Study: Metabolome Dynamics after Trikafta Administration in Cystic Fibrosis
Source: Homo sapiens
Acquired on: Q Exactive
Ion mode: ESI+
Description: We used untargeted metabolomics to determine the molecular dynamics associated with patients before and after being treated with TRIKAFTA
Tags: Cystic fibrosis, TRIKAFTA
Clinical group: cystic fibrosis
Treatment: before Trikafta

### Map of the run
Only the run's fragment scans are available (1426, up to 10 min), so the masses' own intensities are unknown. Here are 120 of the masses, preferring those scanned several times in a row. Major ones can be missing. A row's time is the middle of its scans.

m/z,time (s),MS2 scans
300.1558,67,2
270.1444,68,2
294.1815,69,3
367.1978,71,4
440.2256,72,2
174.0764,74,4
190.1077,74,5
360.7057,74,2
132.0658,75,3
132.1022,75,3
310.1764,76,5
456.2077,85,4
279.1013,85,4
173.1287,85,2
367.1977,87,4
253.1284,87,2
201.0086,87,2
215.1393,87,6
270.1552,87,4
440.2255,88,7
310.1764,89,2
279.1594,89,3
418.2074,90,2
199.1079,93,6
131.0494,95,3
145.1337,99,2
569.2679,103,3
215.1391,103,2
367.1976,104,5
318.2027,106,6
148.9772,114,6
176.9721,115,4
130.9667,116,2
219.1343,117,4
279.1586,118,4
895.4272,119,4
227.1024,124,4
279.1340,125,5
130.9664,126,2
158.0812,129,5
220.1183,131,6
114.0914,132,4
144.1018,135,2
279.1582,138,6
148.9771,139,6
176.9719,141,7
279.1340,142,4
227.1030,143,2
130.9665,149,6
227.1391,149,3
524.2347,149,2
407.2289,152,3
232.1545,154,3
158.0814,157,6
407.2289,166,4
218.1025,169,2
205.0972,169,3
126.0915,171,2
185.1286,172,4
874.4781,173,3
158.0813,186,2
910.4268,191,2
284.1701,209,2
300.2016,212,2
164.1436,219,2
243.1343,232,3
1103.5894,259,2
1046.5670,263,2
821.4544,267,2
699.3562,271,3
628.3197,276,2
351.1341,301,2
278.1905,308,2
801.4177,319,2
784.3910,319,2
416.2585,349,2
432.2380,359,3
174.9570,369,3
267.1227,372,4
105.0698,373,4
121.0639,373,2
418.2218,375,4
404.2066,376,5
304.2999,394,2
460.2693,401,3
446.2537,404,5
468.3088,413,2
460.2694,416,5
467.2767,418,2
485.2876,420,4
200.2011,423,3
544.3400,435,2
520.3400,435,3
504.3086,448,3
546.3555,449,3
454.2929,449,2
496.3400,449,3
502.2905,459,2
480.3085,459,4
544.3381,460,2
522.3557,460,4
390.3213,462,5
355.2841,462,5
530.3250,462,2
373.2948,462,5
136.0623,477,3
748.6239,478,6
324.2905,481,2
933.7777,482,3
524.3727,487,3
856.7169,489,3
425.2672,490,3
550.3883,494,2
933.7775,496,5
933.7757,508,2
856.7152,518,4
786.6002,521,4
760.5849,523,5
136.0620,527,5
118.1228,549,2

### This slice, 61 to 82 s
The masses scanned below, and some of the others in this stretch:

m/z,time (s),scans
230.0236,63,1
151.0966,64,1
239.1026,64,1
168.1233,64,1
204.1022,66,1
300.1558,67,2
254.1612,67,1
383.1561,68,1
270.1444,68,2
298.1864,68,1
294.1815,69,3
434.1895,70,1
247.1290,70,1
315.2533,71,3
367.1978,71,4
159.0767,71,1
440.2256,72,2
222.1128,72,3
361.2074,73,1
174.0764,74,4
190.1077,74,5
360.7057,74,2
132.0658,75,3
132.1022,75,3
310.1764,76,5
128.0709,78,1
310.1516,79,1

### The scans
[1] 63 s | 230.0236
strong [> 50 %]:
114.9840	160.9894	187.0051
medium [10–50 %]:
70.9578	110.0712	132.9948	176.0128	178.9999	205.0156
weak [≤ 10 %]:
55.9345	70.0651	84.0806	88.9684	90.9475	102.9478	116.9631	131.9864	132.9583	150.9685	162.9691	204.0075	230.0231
Candidate ion formulas, none certain: C7H8N3O4S+, score 0.57. The first would be C7H7N3O4S as [M+H]+. If C7H8N3O4S+: assigned ions: 204.0075 C5H6N3O4S+, 176.0128 C4H6N3O3S+, 160.9894 C5H5O4S+, 132.9948 C4H5O3S+, 132.9583 C3HO4S+, 116.9631 C3HO3S+, 114.9840 C4H3O2S+, 110.0712 C5H8N3+, 88.9684 C2HO2S+, 70.0651 C4H8N+. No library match.

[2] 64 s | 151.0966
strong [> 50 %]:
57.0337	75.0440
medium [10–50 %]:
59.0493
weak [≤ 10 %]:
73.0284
Ion formula C6H15O4+; adduct and structure open. Estimated probability 1.00.
Assigned peaks:
- 75.0440 C3H7O2+ (C3H8O2 lost)
- 59.0493 C3H7O+ (C3H8O3 lost)
- 57.0337 C3H5O+

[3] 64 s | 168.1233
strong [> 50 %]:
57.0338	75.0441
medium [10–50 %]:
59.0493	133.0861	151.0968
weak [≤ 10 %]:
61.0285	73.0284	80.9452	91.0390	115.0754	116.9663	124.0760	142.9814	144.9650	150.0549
Ion C6H18NO4+, likely [M+NH4]+ of C6H14O4; structure open. Estimated probability 0.96.
Assigned peaks:
- 151.0968 C6H15O4+ (NH3 lost)
- 133.0861 C6H13O3+ (H2O + NH3 lost)
- 115.0754 C6H11O2+ (2 H2O + NH3 lost)
- 91.0390 C3H7O3+
- 75.0441 C3H7O2+
- 73.0284 C3H5O2+
- 59.0493 C3H7O+
- 57.0338 C3H5O+

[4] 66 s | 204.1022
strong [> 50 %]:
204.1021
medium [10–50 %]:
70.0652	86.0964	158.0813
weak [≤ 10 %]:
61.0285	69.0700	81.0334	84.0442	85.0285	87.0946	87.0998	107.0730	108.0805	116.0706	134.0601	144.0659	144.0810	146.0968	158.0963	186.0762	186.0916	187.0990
Ion formula C12H14NO2+; adduct and structure open. Estimated probability 0.98.
Assigned peaks:
- 204.1021 C12H14NO2+ precursor
- 187.0990 C12H13NO+•
- 186.0916 C12H12NO+ (H2O lost)
- 158.0963 C11H12N+ (CH2O2 lost)
- 144.0810 C10H10N+ (C2H4O2 lost)
- 134.0601 C8H8NO+ (C4H6O lost)
- 116.0706 C5H10NO2+ (C7H4 lost)
- 108.0805 C7H10N+ (C5H4O2 lost)
- 107.0730 C7H9N+•
- 70.0652 C4H8N+
- 69.0700 C5H9+
- 61.0285 C2H5O2+

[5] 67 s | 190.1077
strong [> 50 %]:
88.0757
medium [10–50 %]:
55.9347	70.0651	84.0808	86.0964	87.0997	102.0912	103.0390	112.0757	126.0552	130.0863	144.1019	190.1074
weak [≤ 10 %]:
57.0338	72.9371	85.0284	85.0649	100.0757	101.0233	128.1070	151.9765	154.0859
Ion formula C8H16NO4+; adduct and structure open. Estimated probability 0.98.
Assigned peaks:
- 190.1074 C8H16NO4+ precursor
- 154.0859 C8H12NO2+ (2 H2O lost)
- 144.1019 C7H14NO2+ (CH2O2 lost)
- 130.0863 C6H12NO2+ (C2H4O2 lost)
- 128.1070 C7H14NO+ (CH2O3 lost)
- 126.0552 C6H8NO2+
- 112.0757 C6H10NO+ (C2H6O3 lost)
- 103.0390 C4H7O3+ (C4H9NO lost)
- 102.0912 C5H12NO+ (C3H4O3 lost)
- 101.0233 C4H5O3+ (C4H11NO lost)
- 100.0757 C5H10NO+ (C3H6O3 lost)
- 88.0757 C4H10NO+
- 86.0964 C5H12N+
- 85.0649 C5H9O+
- 85.0284 C4H5O2+
- 84.0808 C5H10N+
- 70.0651 C4H8N+
- 57.0338 C3H5O+

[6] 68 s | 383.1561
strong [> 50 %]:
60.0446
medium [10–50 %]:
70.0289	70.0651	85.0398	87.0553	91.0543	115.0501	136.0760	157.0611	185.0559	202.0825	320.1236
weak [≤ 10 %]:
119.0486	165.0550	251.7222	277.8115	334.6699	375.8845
[M+H]+ of C16H22N4O7; a weak lead is Ser-Asn-Tyr, NC(=O)CC(NC(=O)C(N)CO)C(=O)NC(Cc1ccc(O)cc1)C(=O)O or something close to it. Estimated probability 0.63. Class: Polypeptides.
Assigned peaks:
- 320.1236 C15H18N3O5+ (CH5NO2 lost)
- 202.0825 C7H12N3O4+
- 185.0559 C7H9N2O4+
- 165.0550 C9H9O3+
- 157.0611 C6H9N2O3+
- 136.0760 C8H10NO+
- 119.0486 C8H7O+
- 115.0501 C4H7N2O2+
- 91.0543 C7H7+
- 87.0553 C3H7N2O+
- 85.0398 C3H5N2O+
- 70.0651 C4H8N+
- 70.0289 C3H4NO+
- 60.0446 C2H6NO+

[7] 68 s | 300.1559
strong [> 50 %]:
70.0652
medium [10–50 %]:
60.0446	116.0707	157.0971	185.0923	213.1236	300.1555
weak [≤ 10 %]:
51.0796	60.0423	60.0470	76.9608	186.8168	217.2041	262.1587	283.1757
Likely Ser-Pro-Pro, NC(CO)C(=O)N1CCCC1C(=O)N1CCCC1C(=O)O or a close isomer (C13H21N3O5, [M+H]+). Estimated probability 0.74. Class: Polypeptides.
Assigned peaks:
- 300.1555 C13H22N3O5+ precursor
- 213.1236 C10H17N2O3+ (C3H5NO2 lost)
- 185.0923 C8H13N2O3+
- 157.0971 C7H13N2O2+
- 116.0707 C5H10NO2+
- 70.0652 C4H8N+
- 60.0446 C2H6NO+

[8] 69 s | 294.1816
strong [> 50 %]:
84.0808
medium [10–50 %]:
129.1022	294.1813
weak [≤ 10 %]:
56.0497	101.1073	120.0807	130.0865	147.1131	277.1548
[M+H]+ of C15H23N3O3; a weak lead is Lysylphenylalanine, NCCCCC(N)C(=O)NC(Cc1ccccc1)C(=O)O or something close to it. Estimated probability 0.59. Class: Carboxylic acids and derivatives.
Assigned peaks:
- 294.1813 C15H24N3O3+ precursor
- 277.1548 C15H21N2O3+ (NH3 lost)
- 147.1131 C6H15N2O2+
- 129.1022 C6H13N2O+
- 101.1073 C5H13N2+
- 84.0808 C5H10N+

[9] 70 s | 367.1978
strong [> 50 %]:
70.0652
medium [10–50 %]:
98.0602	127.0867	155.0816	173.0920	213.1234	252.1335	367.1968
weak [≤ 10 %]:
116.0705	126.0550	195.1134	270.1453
[M+H]+ of C17H26N4O5; a weak lead is NCC(=O)N1CCCC1C(=O)N1CCCC1C(=O)N1CCCC1C(=O)O or something close to it. Estimated probability 0.64. Class: Polypeptides.
Assigned peaks:
- 367.1968 C17H27N4O5+ precursor
- 270.1453 C12H20N3O4+ (C5H7NO lost)
- 252.1335 C12H18N3O3+
- 213.1234 C10H17N2O3+
- 173.0920 C7H13N2O3+
- 155.0816 C7H11N2O2+
- 127.0867 C6H11N2O+
- 126.0550 C6H8NO2+
- 98.0602 C5H8NO+
- 70.0652 C4H8N+

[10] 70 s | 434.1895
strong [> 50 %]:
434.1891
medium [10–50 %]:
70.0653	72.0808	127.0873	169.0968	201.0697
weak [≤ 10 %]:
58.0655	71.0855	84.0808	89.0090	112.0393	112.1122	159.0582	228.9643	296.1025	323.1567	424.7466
Best ion formula, uncertain: C17H32N5O4S2+. Estimated probability 0.64.
Assigned peaks:
- 434.1891 C17H32N5O4S2+ precursor
- 323.1567 C12H27N4O2S2+
- 296.1025 C14H20N2OS2+•
- 169.0968 C8H13N2O2+
- 159.0582 C6H11N2OS+
- 127.0873 C6H11N2O+
- 112.1122 C7H14N+
- 112.0393 C5H6NO2+
- 84.0808 C5H10N+
- 72.0808 C4H10N+
- 71.0855 C5H11+
- 70.0653 C4H8N+
- 58.0655 C3H8N+

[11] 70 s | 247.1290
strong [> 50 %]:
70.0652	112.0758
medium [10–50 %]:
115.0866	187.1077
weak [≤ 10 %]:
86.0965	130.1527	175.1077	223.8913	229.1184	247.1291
Ion C10H19N2O5+, likely [M+H]+ of C10H18N2O5; structure open. Estimated probability 0.97. Class: Carboxylic acids and derivatives.
Possible structures for C10H18N2O5 [M+H]+ (probability):
- CC(=O)NCCCC(NC(=O)C(C)O)C(=O)O (in silico), p=0.11
- CC(=O)NC(CCCNC(=O)C(C)O)C(=O)O (in silico), p=0.05
- not listed, p=0.84
Assigned peaks:
- 247.1291 C10H19N2O5+ precursor
- 229.1184 C10H17N2O4+ (H2O lost)
- 187.1077 C8H15N2O3+ (C2H4O2 lost)
- 175.1077 C7H15N2O3+ (C3H4O2 lost)
- 115.0866 C5H11N2O+
- 112.0758 C6H10NO+
- 86.0965 C5H12N+
- 70.0652 C4H8N+

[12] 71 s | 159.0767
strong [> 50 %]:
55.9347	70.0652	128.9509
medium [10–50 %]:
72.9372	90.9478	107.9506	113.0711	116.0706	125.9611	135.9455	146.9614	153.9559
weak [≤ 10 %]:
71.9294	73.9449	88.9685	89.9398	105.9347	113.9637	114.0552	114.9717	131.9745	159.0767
Reads as inorganic or metal-containing ion. Estimated probability 0.80.

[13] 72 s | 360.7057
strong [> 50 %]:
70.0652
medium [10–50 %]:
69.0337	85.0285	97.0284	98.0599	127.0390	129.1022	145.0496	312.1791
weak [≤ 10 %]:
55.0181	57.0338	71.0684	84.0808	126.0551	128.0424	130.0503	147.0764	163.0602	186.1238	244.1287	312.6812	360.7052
By mass alone: 145.0496 C6H9O4+, 129.1022 C6H13N2O+, 127.0390 C6H7O3+, 126.0551 C6H8NO2+, 98.0599 C5H8NO+, 97.0284 C5H5O2+, 85.0285 C4H5O2+, 84.0808 C5H10N+, 70.0652 C4H8N+, 69.0337 C4H5O+, 57.0338 C3H5O+. Often a marker: 70.0652 (proline immonium); isomers are possible. No confident formula. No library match.

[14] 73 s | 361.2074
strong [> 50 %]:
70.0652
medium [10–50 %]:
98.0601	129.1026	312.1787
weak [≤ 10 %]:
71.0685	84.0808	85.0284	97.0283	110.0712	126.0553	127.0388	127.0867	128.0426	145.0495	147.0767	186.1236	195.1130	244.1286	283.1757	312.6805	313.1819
Best ion formula, uncertain: C15H29N4O6+. A better scan would help confirm this. Estimated probability 0.69.
Assigned peaks:
- 312.1787 C14H24N4O4+•
- 244.1286 C10H18N3O4+
- 145.0495 C6H9O4+
- 129.1026 C6H13N2O+
- 127.0388 C6H7O3+
- 126.0553 C6H8NO2+
- 98.0601 C5H8NO+
- 85.0284 C4H5O2+
- 84.0808 C5H10N+
- 70.0652 C4H8N+

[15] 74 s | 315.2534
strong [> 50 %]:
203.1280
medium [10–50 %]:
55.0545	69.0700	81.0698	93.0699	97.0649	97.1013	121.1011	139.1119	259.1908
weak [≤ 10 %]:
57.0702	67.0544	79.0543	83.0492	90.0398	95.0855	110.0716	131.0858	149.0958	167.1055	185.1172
C18H34O4, seen as [M+H]+. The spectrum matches Dibutyl sebacate, CCCCOC(=O)CCCCCCCCC(=O)OCCCC (MSI level 2). Compound class: Fatty Acyls.
Assigned peaks:
- 259.1908 C14H27O4+ (*OC(=O)CCCCCCCCC(=O)OCCCC)
- 203.1280 C10H19O4+
- 185.1172 C10H17O3+
- 149.0958 C10H13O+
- 139.1119 C9H15O+
- 131.0858 C10H11+
- 121.1011 C9H13+
- 97.1013 C7H13+
- 97.0649 C6H9O+
- 95.0855 C7H11+
- 93.0699 C7H9+
- 83.0492 C5H7O+
- 81.0698 C6H9+
- 79.0543 C6H7+
- 69.0700 C5H9+
- 67.0544 C5H7+
- 57.0702 C4H9+ (*CCCC)
- 55.0545 C4H7+

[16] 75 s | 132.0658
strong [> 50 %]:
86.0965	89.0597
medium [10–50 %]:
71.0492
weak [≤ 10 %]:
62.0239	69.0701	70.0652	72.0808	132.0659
Best ion formula, uncertain: C5H10NO3+. This spectrum alone may not be enough to confirm it. Some main peaks are unassigned, so the spectrum may be mixed.

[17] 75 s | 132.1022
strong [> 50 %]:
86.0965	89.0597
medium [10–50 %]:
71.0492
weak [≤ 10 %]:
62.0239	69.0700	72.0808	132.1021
Ion formula C6H14NO2+; adduct and structure open. Estimated probability 1.00. Class: Carboxylic acids and derivatives. Possibly formed in the source.
Assigned peaks:
- 132.1021 C6H14NO2+ precursor
- 89.0597 C4H9O2+ (C2H5N lost)
- 86.0965 C5H12N+ (CH2O2 lost)
- 72.0808 C4H10N+ (C2H4O2 lost)
- 71.0492 C4H7O+ (C2H7NO lost)
- 62.0239 CH4NO2+ (C5H10 lost)

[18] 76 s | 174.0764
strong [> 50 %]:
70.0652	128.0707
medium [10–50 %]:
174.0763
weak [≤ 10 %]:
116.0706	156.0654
Ion C7H12NO4+, likely [M+H]+ of C7H11NO4; structure open. Estimated probability 0.93. Class: Carboxylic acids and derivatives.
Assigned peaks:
- 174.0763 C7H12NO4+ precursor
- 128.0707 C6H10NO2+ (CH2O2 lost)
- 70.0652 C4H8N+

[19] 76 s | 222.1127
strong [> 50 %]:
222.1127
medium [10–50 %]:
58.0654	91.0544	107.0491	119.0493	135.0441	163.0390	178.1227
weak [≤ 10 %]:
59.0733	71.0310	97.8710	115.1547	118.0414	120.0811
Ion formula C12H16NO3+; adduct and structure open. Estimated probability 1.00.
Assigned peaks:
- 222.1127 C12H16NO3+ precursor
- 178.1227 C11H16NO+ (CO2 lost)
- 163.0390 C9H7O3+ (C3H9N lost)
- 135.0441 C8H7O2+ (C4H9NO lost)
- 120.0811 C8H10N+
- 119.0493 C8H7O+
- 118.0414 C8H6O+•
- 107.0491 C7H7O+
- 91.0544 C7H7+
- 58.0654 C3H8N+

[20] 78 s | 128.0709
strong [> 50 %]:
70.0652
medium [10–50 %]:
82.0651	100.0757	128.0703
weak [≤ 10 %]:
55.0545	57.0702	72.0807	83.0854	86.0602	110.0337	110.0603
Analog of N-acetylproline (CC(=O)N1CCCC1C(=O)O); mass difference -30.0106, -CH2O. (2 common, 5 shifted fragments) Formula C6H9NO2, [M+H]+. Treat the relationship as a lead only.
Assigned peaks:
- 128.0703 C6H10NO2+ precursor
- 110.0603 C6H8NO+ (H2O lost)
- 86.0602 C4H8NO+ (C2H2O lost)
- 82.0651 C5H8N+ (CH2O2 lost)
- 72.0807 C4H10N+ (C2O2 lost)
- 70.0652 C4H8N+ (C2H2O2 lost)
- 57.0702 C4H9+ (C2HNO2 lost)
- 55.0545 C4H7+ (C2H3NO2 lost)

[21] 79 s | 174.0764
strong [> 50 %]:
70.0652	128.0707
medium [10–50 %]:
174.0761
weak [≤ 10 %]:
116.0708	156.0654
Ion C7H12NO4+, likely [M+H]+ of C7H11NO4; structure open. Estimated probability 0.94. Class: Carboxylic acids and derivatives.
Assigned peaks:
- 174.0761 C7H12NO4+ precursor
- 128.0707 C6H10NO2+ (CH2O2 lost)
- 70.0652 C4H8N+

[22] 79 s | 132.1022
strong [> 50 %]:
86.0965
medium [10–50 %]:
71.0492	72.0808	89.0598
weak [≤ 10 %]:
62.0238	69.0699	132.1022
Ion formula C6H14NO2+; adduct and structure open. Estimated probability 1.00. Class: Carboxylic acids and derivatives. Possibly formed in the source.
Assigned peaks:
- 132.1022 C6H14NO2+ precursor
- 89.0598 C4H9O2+ (C2H5N lost)
- 86.0965 C5H12N+ (CH2O2 lost)
- 72.0808 C4H10N+ (C2H4O2 lost)
- 71.0492 C4H7O+ (C2H7NO lost)

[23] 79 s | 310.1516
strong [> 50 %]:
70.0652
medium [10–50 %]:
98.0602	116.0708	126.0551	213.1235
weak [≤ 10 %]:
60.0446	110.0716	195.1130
By mass alone: 126.0551 C6H8NO2+, 116.0708 C5H10NO2+, 98.0602 C5H8NO+, 70.0652 C4H8N+. Often a marker: 70.0652 (proline immonium); isomers are possible. No confident formula. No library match.

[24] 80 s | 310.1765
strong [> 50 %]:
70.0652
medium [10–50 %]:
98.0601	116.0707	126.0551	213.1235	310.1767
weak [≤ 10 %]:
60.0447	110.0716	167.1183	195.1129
Likely Pro-Pro-Pro, O=C(O)C1CCCN1C(=O)C1CCCN1C(=O)C1CCCN1 or a close isomer (C15H23N3O4, [M+H]+). Estimated probability 0.79. Class: Polypeptides.
Assigned peaks:
- 310.1767 C15H24N3O4+ precursor
- 213.1235 C10H17N2O3+ (C5H7NO lost)
- 195.1129 C10H15N2O2+
- 126.0551 C6H8NO2+
- 116.0707 C5H10NO2+
- 98.0601 C5H8NO+
- 70.0652 C4H8N+

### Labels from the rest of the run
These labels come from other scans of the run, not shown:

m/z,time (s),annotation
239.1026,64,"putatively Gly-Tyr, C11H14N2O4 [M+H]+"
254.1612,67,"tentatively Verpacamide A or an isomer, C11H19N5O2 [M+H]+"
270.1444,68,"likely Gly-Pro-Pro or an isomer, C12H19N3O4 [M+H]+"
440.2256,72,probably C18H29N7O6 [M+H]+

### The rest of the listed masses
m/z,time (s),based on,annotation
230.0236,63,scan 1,unlabelled
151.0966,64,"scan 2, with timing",probably [M+H]+ of the molecule that gives 168.1233 (C6H14O4)
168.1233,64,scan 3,probably C6H14O4 [M+NH4]+
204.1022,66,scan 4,C12H14NO2+
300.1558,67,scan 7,"likely Ser-Pro-Pro or an isomer, C13H21N3O5 [M+H]+"
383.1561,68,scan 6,"tentatively Ser-Asn-Tyr or an isomer, C16H22N4O7 [M+H]+"
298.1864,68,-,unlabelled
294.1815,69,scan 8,"tentatively Lysylphenylalanine or an isomer, C15H23N3O3 [M+H]+"
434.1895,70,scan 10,tentatively C17H32N5O4S2+
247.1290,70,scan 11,probably C10H18N2O5 [M+H]+
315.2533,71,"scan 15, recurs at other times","putatively Dibutyl sebacate, C18H34O4 [M+H]+, usually a lab contaminant (perhaps background, or a peak's tail)"
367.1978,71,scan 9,"tentatively NCC(=O)N1CCCC1C(=O)N1CCCC1C(=O)N1CCCC1C(=O)O or an isomer, C17H26N4O5 [M+H]+"
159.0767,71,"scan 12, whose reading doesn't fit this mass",unlabelled
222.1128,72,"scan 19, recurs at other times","C12H16NO3+ (perhaps background, or a peak's tail)"
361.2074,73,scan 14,tentatively C15H29N4O6+
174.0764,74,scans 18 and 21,probably C7H11NO4 [M+H]+
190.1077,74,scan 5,C8H16NO4+
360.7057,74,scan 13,unlabelled
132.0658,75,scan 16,tentatively C5H10NO3+ (the spectrum may be mixed)
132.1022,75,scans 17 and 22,C6H14NO2+
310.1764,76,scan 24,"likely Pro-Pro-Pro or an isomer, C15H23N3O4 [M+H]+"
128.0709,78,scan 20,probably C6H9NO2 [M+H]+
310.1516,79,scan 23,unlabelled

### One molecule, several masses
- At 64 s, 2 masses probably come from one molecule, C6H14O4: 168.1233 [M+NH4]+ and 151.0966 [M+H]+.